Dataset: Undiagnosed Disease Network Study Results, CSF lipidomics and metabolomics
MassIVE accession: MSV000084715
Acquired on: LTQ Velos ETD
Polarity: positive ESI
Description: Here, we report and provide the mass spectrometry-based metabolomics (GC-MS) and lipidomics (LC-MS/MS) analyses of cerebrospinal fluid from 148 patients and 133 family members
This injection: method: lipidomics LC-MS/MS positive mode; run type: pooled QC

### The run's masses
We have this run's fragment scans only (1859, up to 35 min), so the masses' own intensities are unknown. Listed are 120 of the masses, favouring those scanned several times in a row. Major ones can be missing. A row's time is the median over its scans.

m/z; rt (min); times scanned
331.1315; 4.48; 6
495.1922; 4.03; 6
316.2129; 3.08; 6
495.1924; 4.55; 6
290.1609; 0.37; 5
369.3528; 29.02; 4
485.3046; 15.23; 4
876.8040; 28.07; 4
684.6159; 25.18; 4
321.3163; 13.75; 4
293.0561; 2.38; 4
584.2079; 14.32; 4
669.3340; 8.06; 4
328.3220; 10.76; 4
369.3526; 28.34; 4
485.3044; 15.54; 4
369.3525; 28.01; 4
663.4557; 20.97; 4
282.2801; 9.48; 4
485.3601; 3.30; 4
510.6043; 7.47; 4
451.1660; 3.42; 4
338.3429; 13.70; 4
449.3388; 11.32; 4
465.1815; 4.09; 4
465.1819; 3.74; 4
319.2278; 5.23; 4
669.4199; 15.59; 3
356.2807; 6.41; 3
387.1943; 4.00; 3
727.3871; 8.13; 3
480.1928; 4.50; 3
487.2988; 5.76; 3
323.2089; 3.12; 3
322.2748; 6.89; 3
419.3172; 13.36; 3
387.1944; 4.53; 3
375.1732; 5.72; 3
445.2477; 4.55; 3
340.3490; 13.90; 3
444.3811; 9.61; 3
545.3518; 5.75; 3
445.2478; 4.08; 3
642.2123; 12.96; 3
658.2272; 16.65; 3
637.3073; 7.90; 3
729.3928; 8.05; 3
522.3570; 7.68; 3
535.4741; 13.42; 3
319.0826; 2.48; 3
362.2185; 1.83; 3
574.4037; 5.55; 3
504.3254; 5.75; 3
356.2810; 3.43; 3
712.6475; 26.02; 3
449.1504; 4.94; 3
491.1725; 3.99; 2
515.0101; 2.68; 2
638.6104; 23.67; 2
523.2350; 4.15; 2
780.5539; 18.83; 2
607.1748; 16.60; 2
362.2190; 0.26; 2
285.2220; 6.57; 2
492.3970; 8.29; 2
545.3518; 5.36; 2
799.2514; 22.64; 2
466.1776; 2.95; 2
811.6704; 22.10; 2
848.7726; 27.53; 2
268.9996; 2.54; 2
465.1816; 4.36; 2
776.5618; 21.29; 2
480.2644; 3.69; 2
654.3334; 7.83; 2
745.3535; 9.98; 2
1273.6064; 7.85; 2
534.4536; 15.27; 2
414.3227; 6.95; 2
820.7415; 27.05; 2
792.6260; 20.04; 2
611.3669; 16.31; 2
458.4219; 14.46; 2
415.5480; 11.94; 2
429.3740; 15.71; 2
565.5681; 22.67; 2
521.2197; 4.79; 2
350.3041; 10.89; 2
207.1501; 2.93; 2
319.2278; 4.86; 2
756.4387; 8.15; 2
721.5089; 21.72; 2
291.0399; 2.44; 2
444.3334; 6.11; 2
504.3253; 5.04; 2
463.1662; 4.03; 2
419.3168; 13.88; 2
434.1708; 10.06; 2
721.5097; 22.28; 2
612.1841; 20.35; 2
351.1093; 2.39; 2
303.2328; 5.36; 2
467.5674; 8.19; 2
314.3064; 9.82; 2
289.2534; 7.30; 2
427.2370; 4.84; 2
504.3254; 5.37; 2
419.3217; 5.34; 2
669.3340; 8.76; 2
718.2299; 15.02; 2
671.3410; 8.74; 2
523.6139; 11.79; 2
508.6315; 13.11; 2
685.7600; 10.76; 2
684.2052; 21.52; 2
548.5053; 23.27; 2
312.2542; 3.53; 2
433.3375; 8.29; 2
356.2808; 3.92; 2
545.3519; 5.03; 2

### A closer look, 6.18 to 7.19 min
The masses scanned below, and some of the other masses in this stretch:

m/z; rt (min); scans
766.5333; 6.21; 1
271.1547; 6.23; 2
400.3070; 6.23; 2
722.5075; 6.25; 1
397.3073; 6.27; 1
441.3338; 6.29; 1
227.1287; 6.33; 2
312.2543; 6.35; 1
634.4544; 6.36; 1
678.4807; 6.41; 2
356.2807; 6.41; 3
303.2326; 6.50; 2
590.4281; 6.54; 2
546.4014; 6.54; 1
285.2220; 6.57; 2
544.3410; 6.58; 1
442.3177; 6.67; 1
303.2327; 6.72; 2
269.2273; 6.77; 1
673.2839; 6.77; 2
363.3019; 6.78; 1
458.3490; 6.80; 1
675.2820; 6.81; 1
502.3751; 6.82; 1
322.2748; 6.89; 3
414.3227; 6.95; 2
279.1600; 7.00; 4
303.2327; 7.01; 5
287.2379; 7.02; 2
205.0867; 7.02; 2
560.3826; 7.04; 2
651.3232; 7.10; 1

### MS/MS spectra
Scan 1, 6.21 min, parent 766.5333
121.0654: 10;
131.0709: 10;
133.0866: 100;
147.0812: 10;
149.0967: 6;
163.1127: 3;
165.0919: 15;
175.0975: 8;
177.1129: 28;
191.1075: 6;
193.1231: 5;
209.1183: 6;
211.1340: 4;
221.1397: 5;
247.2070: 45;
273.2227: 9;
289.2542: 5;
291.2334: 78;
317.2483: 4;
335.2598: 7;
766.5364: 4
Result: Tentatively CCCCCCCCCc1ccc(OCCOCCOCCOCCOCCOCCOCCOCCOCCOCCOCCOCCO)cc1 or a related isomer (C39H72O13, [M+NH4]+). Likely class: Phenol ethers.
Chance of each structure for C39H72O13 [M+NH4]+:
  CCCCCCCCCc1ccc(OCCOCCOCCOCCOCCOCCOCCOCCOCCOCCOCCOCCO)cc1, p=0.36
  CCC(C)CCC(CC)c1ccc(OCCOCCOCCOCCOCCOCCOCCOCCOCCOCCOCCOCCO)cc1, p=0.04
  CCCCCCC(C)(C)c1ccc(OCCOCCOCCOCCOCCOCCOCCOCCOCCOCCOCCOCCO)cc1, p=0.03
  something else, p=0.57
Peaks:
  121.0654: C8H9O+
  131.0709: C6H11O3+
  133.0866: C6H13O3+
  147.0812: C10H11O+
  149.0967: C10H13O+
  165.0919: C10H13O2+
  175.0975: C8H15O4+
  177.1129: C8H17O4+
  191.1075: C12H15O2+
  193.1231: C12H17O2+
  209.1183: C12H17O3+
  221.1397: C10H21O5+
  247.2070: C17H27O+
  273.2227: C19H29O+
  289.2542: C20H33O+
  291.2334: C19H31O2+
  335.2598: C21H35O3+
  766.5364: C39H76NO13+ precursor

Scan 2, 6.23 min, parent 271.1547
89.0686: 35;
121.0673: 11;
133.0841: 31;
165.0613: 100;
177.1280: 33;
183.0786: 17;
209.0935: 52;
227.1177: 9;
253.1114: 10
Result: The ion is C14H23O5+. A better scan would help confirm this. Much of the strong signal is not assigned to this ion.

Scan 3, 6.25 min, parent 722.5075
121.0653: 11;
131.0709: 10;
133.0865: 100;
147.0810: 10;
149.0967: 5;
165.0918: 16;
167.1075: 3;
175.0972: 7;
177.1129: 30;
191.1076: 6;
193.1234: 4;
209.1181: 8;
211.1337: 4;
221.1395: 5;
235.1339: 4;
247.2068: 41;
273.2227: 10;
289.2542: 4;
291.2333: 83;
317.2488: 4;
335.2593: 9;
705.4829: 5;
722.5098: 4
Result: Tentatively CCCCCCCCCc1ccc(OCCOCCOCCOCCOCCOCCOCCOCCOCCOCCOCCO)cc1 or a related isomer (C37H68O12, [M+NH4]+).
Chance of each structure for C37H68O12 [M+NH4]+:
  CCCCCCCCCc1ccc(OCCOCCOCCOCCOCCOCCOCCOCCOCCOCCOCCO)cc1, p=0.39
  CCCCCCC(C)(C)c1ccc(OCCOCCOCCOCCOCCOCCOCCOCCOCCOCCOCCO)cc1, p=0.05
  CCC(C)CCC(CC)c1ccc(OCCOCCOCCOCCOCCOCCOCCOCCOCCOCCOCCO)cc1, p=0.05
  CCCCCC(C)(CC)c1ccc(OCCOCCOCCOCCOCCOCCOCCOCCOCCOCCOCCO)cc1, p=0.04
  something else, p=0.47
Peaks:
  121.0653: C8H9O+
  131.0709: C6H11O3+
  133.0865: C6H13O3+
  147.0810: C10H11O+
  149.0967: C10H13O+
  165.0918: C10H13O2+
  175.0972: C8H15O4+
  177.1129: C8H17O4+
  191.1076: C12H15O2+
  193.1234: C12H17O2+
  209.1181: C12H17O3+
  211.1337: C12H19O3+
  221.1395: C10H21O5+
  247.2068: C17H27O+
  273.2227: C19H29O+
  291.2333: C19H31O2+
  317.2488: C21H33O2+
  335.2593: C21H35O3+
  705.4829: C37H69O12+ (loss of NH3)
  722.5098: C37H72NO12+ precursor

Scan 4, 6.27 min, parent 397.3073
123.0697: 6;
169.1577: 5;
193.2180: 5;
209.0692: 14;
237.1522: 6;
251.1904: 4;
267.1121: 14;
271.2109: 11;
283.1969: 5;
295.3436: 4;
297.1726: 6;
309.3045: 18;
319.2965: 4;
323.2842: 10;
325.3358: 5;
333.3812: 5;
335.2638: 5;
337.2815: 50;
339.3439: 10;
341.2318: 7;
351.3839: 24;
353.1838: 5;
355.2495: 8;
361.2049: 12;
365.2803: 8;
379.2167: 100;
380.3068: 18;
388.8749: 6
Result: The ion is C22H41N2O4+. This ion alone may not settle the call.

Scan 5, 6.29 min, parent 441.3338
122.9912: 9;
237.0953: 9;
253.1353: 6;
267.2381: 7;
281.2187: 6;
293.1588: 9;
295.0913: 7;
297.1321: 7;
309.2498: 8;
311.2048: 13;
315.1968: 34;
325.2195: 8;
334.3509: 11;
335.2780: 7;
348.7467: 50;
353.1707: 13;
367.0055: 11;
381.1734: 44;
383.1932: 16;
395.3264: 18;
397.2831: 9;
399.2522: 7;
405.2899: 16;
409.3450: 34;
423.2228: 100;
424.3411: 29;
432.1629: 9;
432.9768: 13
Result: The ion is C24H45N2O5+. This ion alone may not settle the call. Much of the strong signal is not assigned to this ion.

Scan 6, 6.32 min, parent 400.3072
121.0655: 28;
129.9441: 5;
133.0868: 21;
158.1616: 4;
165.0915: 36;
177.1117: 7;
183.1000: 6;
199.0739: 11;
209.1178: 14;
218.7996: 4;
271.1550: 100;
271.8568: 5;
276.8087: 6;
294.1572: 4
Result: [M+NH4]+ of C22H38O5; best candidate, uncertain: Triton X-45(n=4), CC(C)(C)CC(C)(C)c1ccc(OCCOCCOCCOCCO)cc1.
Chance of each structure for C22H38O5 [M+NH4]+:
  Triton X-45(n=4), CC(C)(C)CC(C)(C)c1ccc(OCCOCCOCCOCCO)cc1, p=0.62
  CCCCCC(C)(C)c1ccc(OCCOCCOCCOCCO)cc1, p=0.04
  something else, p=0.34
Peaks:
  121.0655: C8H9O+
  165.0915: C10H13O2+
  209.1178: C12H17O3+
  271.1550: C14H23O5+ (loss of C8H19N)

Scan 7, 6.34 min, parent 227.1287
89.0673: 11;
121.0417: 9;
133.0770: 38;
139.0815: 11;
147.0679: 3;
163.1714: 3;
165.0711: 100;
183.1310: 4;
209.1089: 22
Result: The ion is C12H19O4+. A better scan would help confirm this. Much of the strong signal is not assigned to this ion.

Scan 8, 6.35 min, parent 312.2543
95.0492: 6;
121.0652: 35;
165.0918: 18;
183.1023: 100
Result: [M+NH4]+ of C18H30O3; best candidate, uncertain: NP-40, CC(C)(C)CC(C)(C)c1ccc(OCCOCCO)cc1.
Chance of each structure for C18H30O3 [M+NH4]+:
  NP-40, CC(C)(C)CC(C)(C)c1ccc(OCCOCCO)cc1, p=0.50
  something else, p=0.50
Peaks:
  95.0492: C6H7O+
  121.0652: C8H9O+
  165.0918: C10H13O2+
  183.1023: C10H15O3+ (loss of C8H19N)

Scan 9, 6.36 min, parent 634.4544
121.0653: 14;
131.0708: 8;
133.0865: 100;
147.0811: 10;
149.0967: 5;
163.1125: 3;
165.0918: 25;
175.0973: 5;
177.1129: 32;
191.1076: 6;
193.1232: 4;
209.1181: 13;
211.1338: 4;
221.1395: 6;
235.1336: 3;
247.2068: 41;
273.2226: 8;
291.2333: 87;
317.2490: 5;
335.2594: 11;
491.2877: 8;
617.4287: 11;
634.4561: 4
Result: [M+NH4]+ of C33H60O10; best candidate, uncertain: Nonoxynol-9, CCCCCCCCCc1ccc(OCCOCCOCCOCCOCCOCCOCCOCCOCCO)cc1. Likely class: Phenol ethers.
Chance of each structure for C33H60O10 [M+NH4]+:
  Nonoxynol-9, CCCCCCCCCc1ccc(OCCOCCOCCOCCOCCOCCOCCOCCOCCO)cc1, p=0.52
  CCC(C)CCC(CC)c1ccc(OCCOCCOCCOCCOCCOCCOCCOCCOCCO)cc1, p=0.07
  CCC(C)CC(C)(CC)c1ccc(OCCOCCOCCOCCOCCOCCOCCOCCOCCO)cc1, p=0.06
  CCCCCCC(C)(C)c1ccc(OCCOCCOCCOCCOCCOCCOCCOCCOCCO)cc1, p=0.05
  something else, p=0.30
Peaks:
  121.0653: C8H9O+
  131.0708: C6H11O3+
  133.0865: C6H13O3+
  147.0811: C10H11O+
  149.0967: C10H13O+
  165.0918: C10H13O2+
  175.0973: C8H15O4+
  177.1129: C8H17O4+
  191.1076: C12H15O2+
  209.1181: C12H17O3+
  211.1338: C12H19O3+
  221.1395: C10H21O5+
  247.2068: C17H27O+
  273.2226: C19H29O+
  291.2333: C19H31O2+
  317.2490: C21H33O2+
  335.2594: C21H35O3+
  491.2877: C24H43O10+ (loss of C9H21N)
  617.4287: C33H61O10+ (loss of NH3)
  634.4561: C33H64NO10+ precursor

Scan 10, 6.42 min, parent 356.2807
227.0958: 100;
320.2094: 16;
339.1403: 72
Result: Tentative composition C20H38NO4+. Much of the strong signal is not assigned to this ion.

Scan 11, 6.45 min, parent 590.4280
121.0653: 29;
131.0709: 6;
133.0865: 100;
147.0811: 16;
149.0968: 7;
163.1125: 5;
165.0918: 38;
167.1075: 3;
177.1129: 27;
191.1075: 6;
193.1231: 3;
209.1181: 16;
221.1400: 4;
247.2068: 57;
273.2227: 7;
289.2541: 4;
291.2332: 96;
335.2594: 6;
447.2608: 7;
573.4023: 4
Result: Tentatively CCCCCCCCCc1ccc(OCCOCCOCCOCCOCCOCCOCCOCCO)cc1 or a related isomer (C31H56O9, [M+NH4]+).
Chance of each structure for C31H56O9 [M+NH4]+:
  CCCCCCCCCc1ccc(OCCOCCOCCOCCOCCOCCOCCOCCO)cc1, p=0.32
  CCCCCCC(C)(C)c1ccc(OCCOCCOCCOCCOCCOCCOCCOCCO)cc1, p=0.06
  CCC(C)CCC(CC)c1ccc(OCCOCCOCCOCCOCCOCCOCCOCCO)cc1, p=0.04
  CCCCC(CCCC)c1ccc(OCCOCCOCCOCCOCCOCCOCCOCCO)cc1, p=0.04
  CCCCCC(C)(CC)c1ccc(OCCOCCOCCOCCOCCOCCOCCOCCO)cc1, p=0.03
  something else, p=0.51
Peaks:
  121.0653: C8H9O+
  131.0709: C6H11O3+
  147.0811: C10H11O+
  149.0968: C10H13O+
  163.1125: C11H15O+
  165.0918: C10H13O2+
  191.1075: C12H15O2+
  209.1181: C12H17O3+
  247.2068: C17H27O+
  273.2227: C19H29O+
  291.2332: C19H31O2+
  447.2608: C22H39O9+ (loss of C9H21N)

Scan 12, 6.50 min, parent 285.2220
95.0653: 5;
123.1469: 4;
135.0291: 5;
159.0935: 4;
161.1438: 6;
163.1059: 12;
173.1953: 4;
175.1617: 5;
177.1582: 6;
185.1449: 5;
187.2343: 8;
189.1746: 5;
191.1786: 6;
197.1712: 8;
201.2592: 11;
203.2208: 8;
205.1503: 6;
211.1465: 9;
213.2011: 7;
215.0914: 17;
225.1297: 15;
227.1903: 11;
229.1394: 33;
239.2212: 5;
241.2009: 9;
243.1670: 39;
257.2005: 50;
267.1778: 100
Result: The ion is C20H29O+. A better scan would help confirm this.

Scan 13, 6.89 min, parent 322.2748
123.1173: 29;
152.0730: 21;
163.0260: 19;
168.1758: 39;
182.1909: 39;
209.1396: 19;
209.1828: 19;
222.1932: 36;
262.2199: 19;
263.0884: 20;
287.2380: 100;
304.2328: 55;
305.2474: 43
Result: The ion is C20H36NO2+.

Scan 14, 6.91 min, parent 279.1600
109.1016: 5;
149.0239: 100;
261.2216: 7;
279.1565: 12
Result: Tentatively Dibutyl phthalate, CCCCOC(=O)c1ccccc1C(=O)OCCCC or a related isomer (C16H22O4, [M+H]+).
Peaks:
  109.1016: C8H13+ (loss of C8H10O4)
  149.0239: C8H5O3+ (loss of C8H18O)

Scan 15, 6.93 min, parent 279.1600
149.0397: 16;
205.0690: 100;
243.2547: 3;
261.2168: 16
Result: The ion is C16H23O4+. A better scan would help confirm this. Much of the strong signal is not assigned to this ion.

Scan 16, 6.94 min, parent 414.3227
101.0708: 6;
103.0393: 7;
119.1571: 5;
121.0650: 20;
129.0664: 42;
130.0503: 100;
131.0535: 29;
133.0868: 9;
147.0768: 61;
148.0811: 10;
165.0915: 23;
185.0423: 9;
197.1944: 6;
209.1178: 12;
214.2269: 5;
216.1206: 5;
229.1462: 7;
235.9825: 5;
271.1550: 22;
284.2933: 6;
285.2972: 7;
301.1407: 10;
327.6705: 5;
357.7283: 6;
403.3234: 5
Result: Tentatively Glu-C18:0, CCCCCCCCCCCCCCCCCC(=O)NC(CCC(=O)O)C(=O)O or a related isomer (C23H43NO5, [M+H]+).
Chance of each structure for C23H43NO5 [M+H]+:
  Glu-C18:0, CCCCCCCCCCCCCCCCCC(=O)NC(CCC(=O)O)C(=O)O, p=0.30
  something else, p=0.70
Peaks:
  103.0393: C4H7O3+
  121.0650: C8H9O+
  130.0503: C5H8NO3+
  165.0915: C10H13O2+
  209.1178: C12H17O3+
  271.1550: C14H23O5+ (loss of C9H21N)

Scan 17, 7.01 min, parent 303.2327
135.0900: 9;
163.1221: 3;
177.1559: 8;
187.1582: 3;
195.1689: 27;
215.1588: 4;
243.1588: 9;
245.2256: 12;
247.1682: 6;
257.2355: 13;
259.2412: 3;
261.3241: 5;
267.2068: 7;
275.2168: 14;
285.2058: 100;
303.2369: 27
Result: Tentative composition C20H31O2+. A better scan would help confirm this. Much of the strong signal is not assigned to this ion.

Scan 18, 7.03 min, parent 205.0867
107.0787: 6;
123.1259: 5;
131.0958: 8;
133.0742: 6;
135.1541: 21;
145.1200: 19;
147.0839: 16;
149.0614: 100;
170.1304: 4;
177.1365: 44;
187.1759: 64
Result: Tentative composition C12H13O3+. A better scan would help confirm this. Much of the strong signal is not assigned to this ion.

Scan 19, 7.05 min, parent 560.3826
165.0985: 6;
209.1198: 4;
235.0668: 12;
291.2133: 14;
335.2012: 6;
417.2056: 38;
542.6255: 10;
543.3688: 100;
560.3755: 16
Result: Tentative composition C29H54NO9+. A better scan would help confirm this. Much of the strong signal is not assigned to this ion.

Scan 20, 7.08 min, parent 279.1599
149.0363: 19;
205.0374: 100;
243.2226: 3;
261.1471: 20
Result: The ion is C16H23O4+. A better scan would help confirm this. Much of the strong signal is not assigned to this ion.

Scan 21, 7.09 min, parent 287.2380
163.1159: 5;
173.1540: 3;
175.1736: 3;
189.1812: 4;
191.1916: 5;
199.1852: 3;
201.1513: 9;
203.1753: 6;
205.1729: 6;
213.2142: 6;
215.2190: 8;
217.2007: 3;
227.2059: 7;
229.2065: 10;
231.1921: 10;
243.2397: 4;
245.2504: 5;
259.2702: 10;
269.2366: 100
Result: Tentative composition C20H31O+. This ion alone may not settle the call. Much of the strong signal is not assigned to this ion.

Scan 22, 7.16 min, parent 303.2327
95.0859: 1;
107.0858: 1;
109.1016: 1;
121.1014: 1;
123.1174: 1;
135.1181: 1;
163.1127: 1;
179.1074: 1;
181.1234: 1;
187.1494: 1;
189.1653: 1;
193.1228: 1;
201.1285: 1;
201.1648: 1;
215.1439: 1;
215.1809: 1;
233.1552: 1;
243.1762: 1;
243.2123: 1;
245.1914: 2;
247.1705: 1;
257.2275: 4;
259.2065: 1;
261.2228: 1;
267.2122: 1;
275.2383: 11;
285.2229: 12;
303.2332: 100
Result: The ion is C20H31O2+. A better scan would help confirm this.
Peaks:
  95.0859: C7H11+
  107.0858: C8H11+ (loss of C12H20O2)
  109.1016: C8H13+ (loss of C12H18O2)
  121.1014: C9H13+ (loss of C11H18O2)
  123.1174: C9H15+ (loss of C11H16O2)
  135.1181: C10H15+ (loss of C10H16O2)
  163.1127: C11H15O+ (loss of C9H16O)
  179.1074: C11H15O2+ (loss of C9H16)
  181.1234: C11H17O2+ (loss of C9H14)
  187.1494: C14H19+ (loss of C6H12O2)
  189.1653: C14H21+ (loss of C6H10O2)
  193.1228: C12H17O2+ (loss of C8H14)
  201.1285: C14H17O+ (loss of C6H14O)
  201.1648: C15H21+ (loss of C5H10O2)
  215.1439: C15H19O+ (loss of C5H12O)
  215.1809: C16H23+ (loss of C4H8O2)
  233.1552: C15H21O2+ (loss of C5H10)
  243.1762: C17H23O+ (loss of C3H8O)
  243.2123: C18H27+ (loss of C2H4O2)
  245.1914: C17H25O+ (loss of C3H6O)
  247.1705: C16H23O2+ (loss of C4H8)
  257.2275: C19H29+ (loss of CH2O2)
  259.2065: C18H27O+ (loss of C2H4O)
  261.2228: C18H29O+ (loss of C2H2O)
  267.2122: C20H27+ (loss of 2 H2O)
  275.2383: C19H31O+ (loss of CO)
  285.2229: C20H29O+ (loss of H2O)
  303.2332: C20H31O2+ precursor

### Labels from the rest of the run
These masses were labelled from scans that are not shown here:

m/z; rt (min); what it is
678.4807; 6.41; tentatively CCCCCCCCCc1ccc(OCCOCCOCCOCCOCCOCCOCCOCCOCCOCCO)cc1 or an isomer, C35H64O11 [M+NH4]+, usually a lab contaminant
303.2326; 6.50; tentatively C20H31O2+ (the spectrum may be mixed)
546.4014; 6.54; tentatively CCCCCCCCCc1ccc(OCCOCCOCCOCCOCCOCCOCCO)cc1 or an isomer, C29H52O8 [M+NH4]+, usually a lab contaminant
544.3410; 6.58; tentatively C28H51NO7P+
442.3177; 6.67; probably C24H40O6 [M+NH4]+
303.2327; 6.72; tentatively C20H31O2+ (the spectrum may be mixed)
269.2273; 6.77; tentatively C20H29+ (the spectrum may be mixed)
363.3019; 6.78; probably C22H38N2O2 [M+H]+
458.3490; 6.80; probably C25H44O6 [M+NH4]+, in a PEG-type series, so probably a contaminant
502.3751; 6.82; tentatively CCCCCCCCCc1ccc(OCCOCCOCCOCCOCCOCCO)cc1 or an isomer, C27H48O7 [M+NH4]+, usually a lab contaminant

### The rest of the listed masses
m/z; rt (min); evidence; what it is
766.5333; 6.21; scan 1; tentatively CCCCCCCCCc1ccc(OCCOCCOCCOCCOCCOCCOCCOCCOCCOCCOCCOCCO)cc1 or an isomer, C39H72O13 [M+NH4]+, usually a lab contaminant
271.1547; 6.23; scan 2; probably C14H23O5+ (the spectrum may be mixed)
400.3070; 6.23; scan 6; tentatively Triton X-45(n=4), C22H38O5 [M+NH4]+, usually a lab contaminant
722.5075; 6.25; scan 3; tentatively CCCCCCCCCc1ccc(OCCOCCOCCOCCOCCOCCOCCOCCOCCOCCOCCO)cc1 or an isomer, C37H68O12 [M+NH4]+, usually a lab contaminant
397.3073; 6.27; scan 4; probably C22H41N2O4+
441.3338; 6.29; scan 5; probably C24H45N2O5+ (the spectrum may be mixed)
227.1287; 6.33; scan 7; probably C12H19O4+ (the spectrum may be mixed)
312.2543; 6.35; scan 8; tentatively NP-40, C18H30O3 [M+NH4]+, usually a lab contaminant
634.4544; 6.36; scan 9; tentatively Nonoxynol-9, C33H60O10 [M+NH4]+, usually a lab contaminant
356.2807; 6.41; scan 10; tentatively C20H38NO4+ (the spectrum may be mixed), in a PEG-type series, so probably a contaminant
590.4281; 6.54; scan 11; tentatively CCCCCCCCCc1ccc(OCCOCCOCCOCCOCCOCCOCCOCCO)cc1 or an isomer, C31H56O9 [M+NH4]+, usually a lab contaminant
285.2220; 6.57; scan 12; probably C20H29O+
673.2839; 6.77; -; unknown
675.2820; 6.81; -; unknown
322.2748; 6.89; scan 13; probably C20H36NO2+
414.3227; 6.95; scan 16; tentatively Glu-C18:0 or an isomer, C23H43NO5 [M+H]+, though it lies in a PEG-type series
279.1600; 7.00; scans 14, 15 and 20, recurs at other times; tentatively Dibutyl phthalate or an isomer, C16H22O4 [M+H]+, usually a lab contaminant (perhaps background, or a peak's tail)
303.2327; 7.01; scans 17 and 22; tentatively C20H31O2+ (the spectrum may be mixed)
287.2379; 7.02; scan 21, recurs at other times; tentatively C20H31O+ (the spectrum may be mixed) (perhaps background, or a peak's tail)
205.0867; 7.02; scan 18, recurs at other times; tentatively C12H13O3+ (the spectrum may be mixed) (perhaps background, or a peak's tail)
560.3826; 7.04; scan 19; tentatively C29H54NO9+ (the spectrum may be mixed)
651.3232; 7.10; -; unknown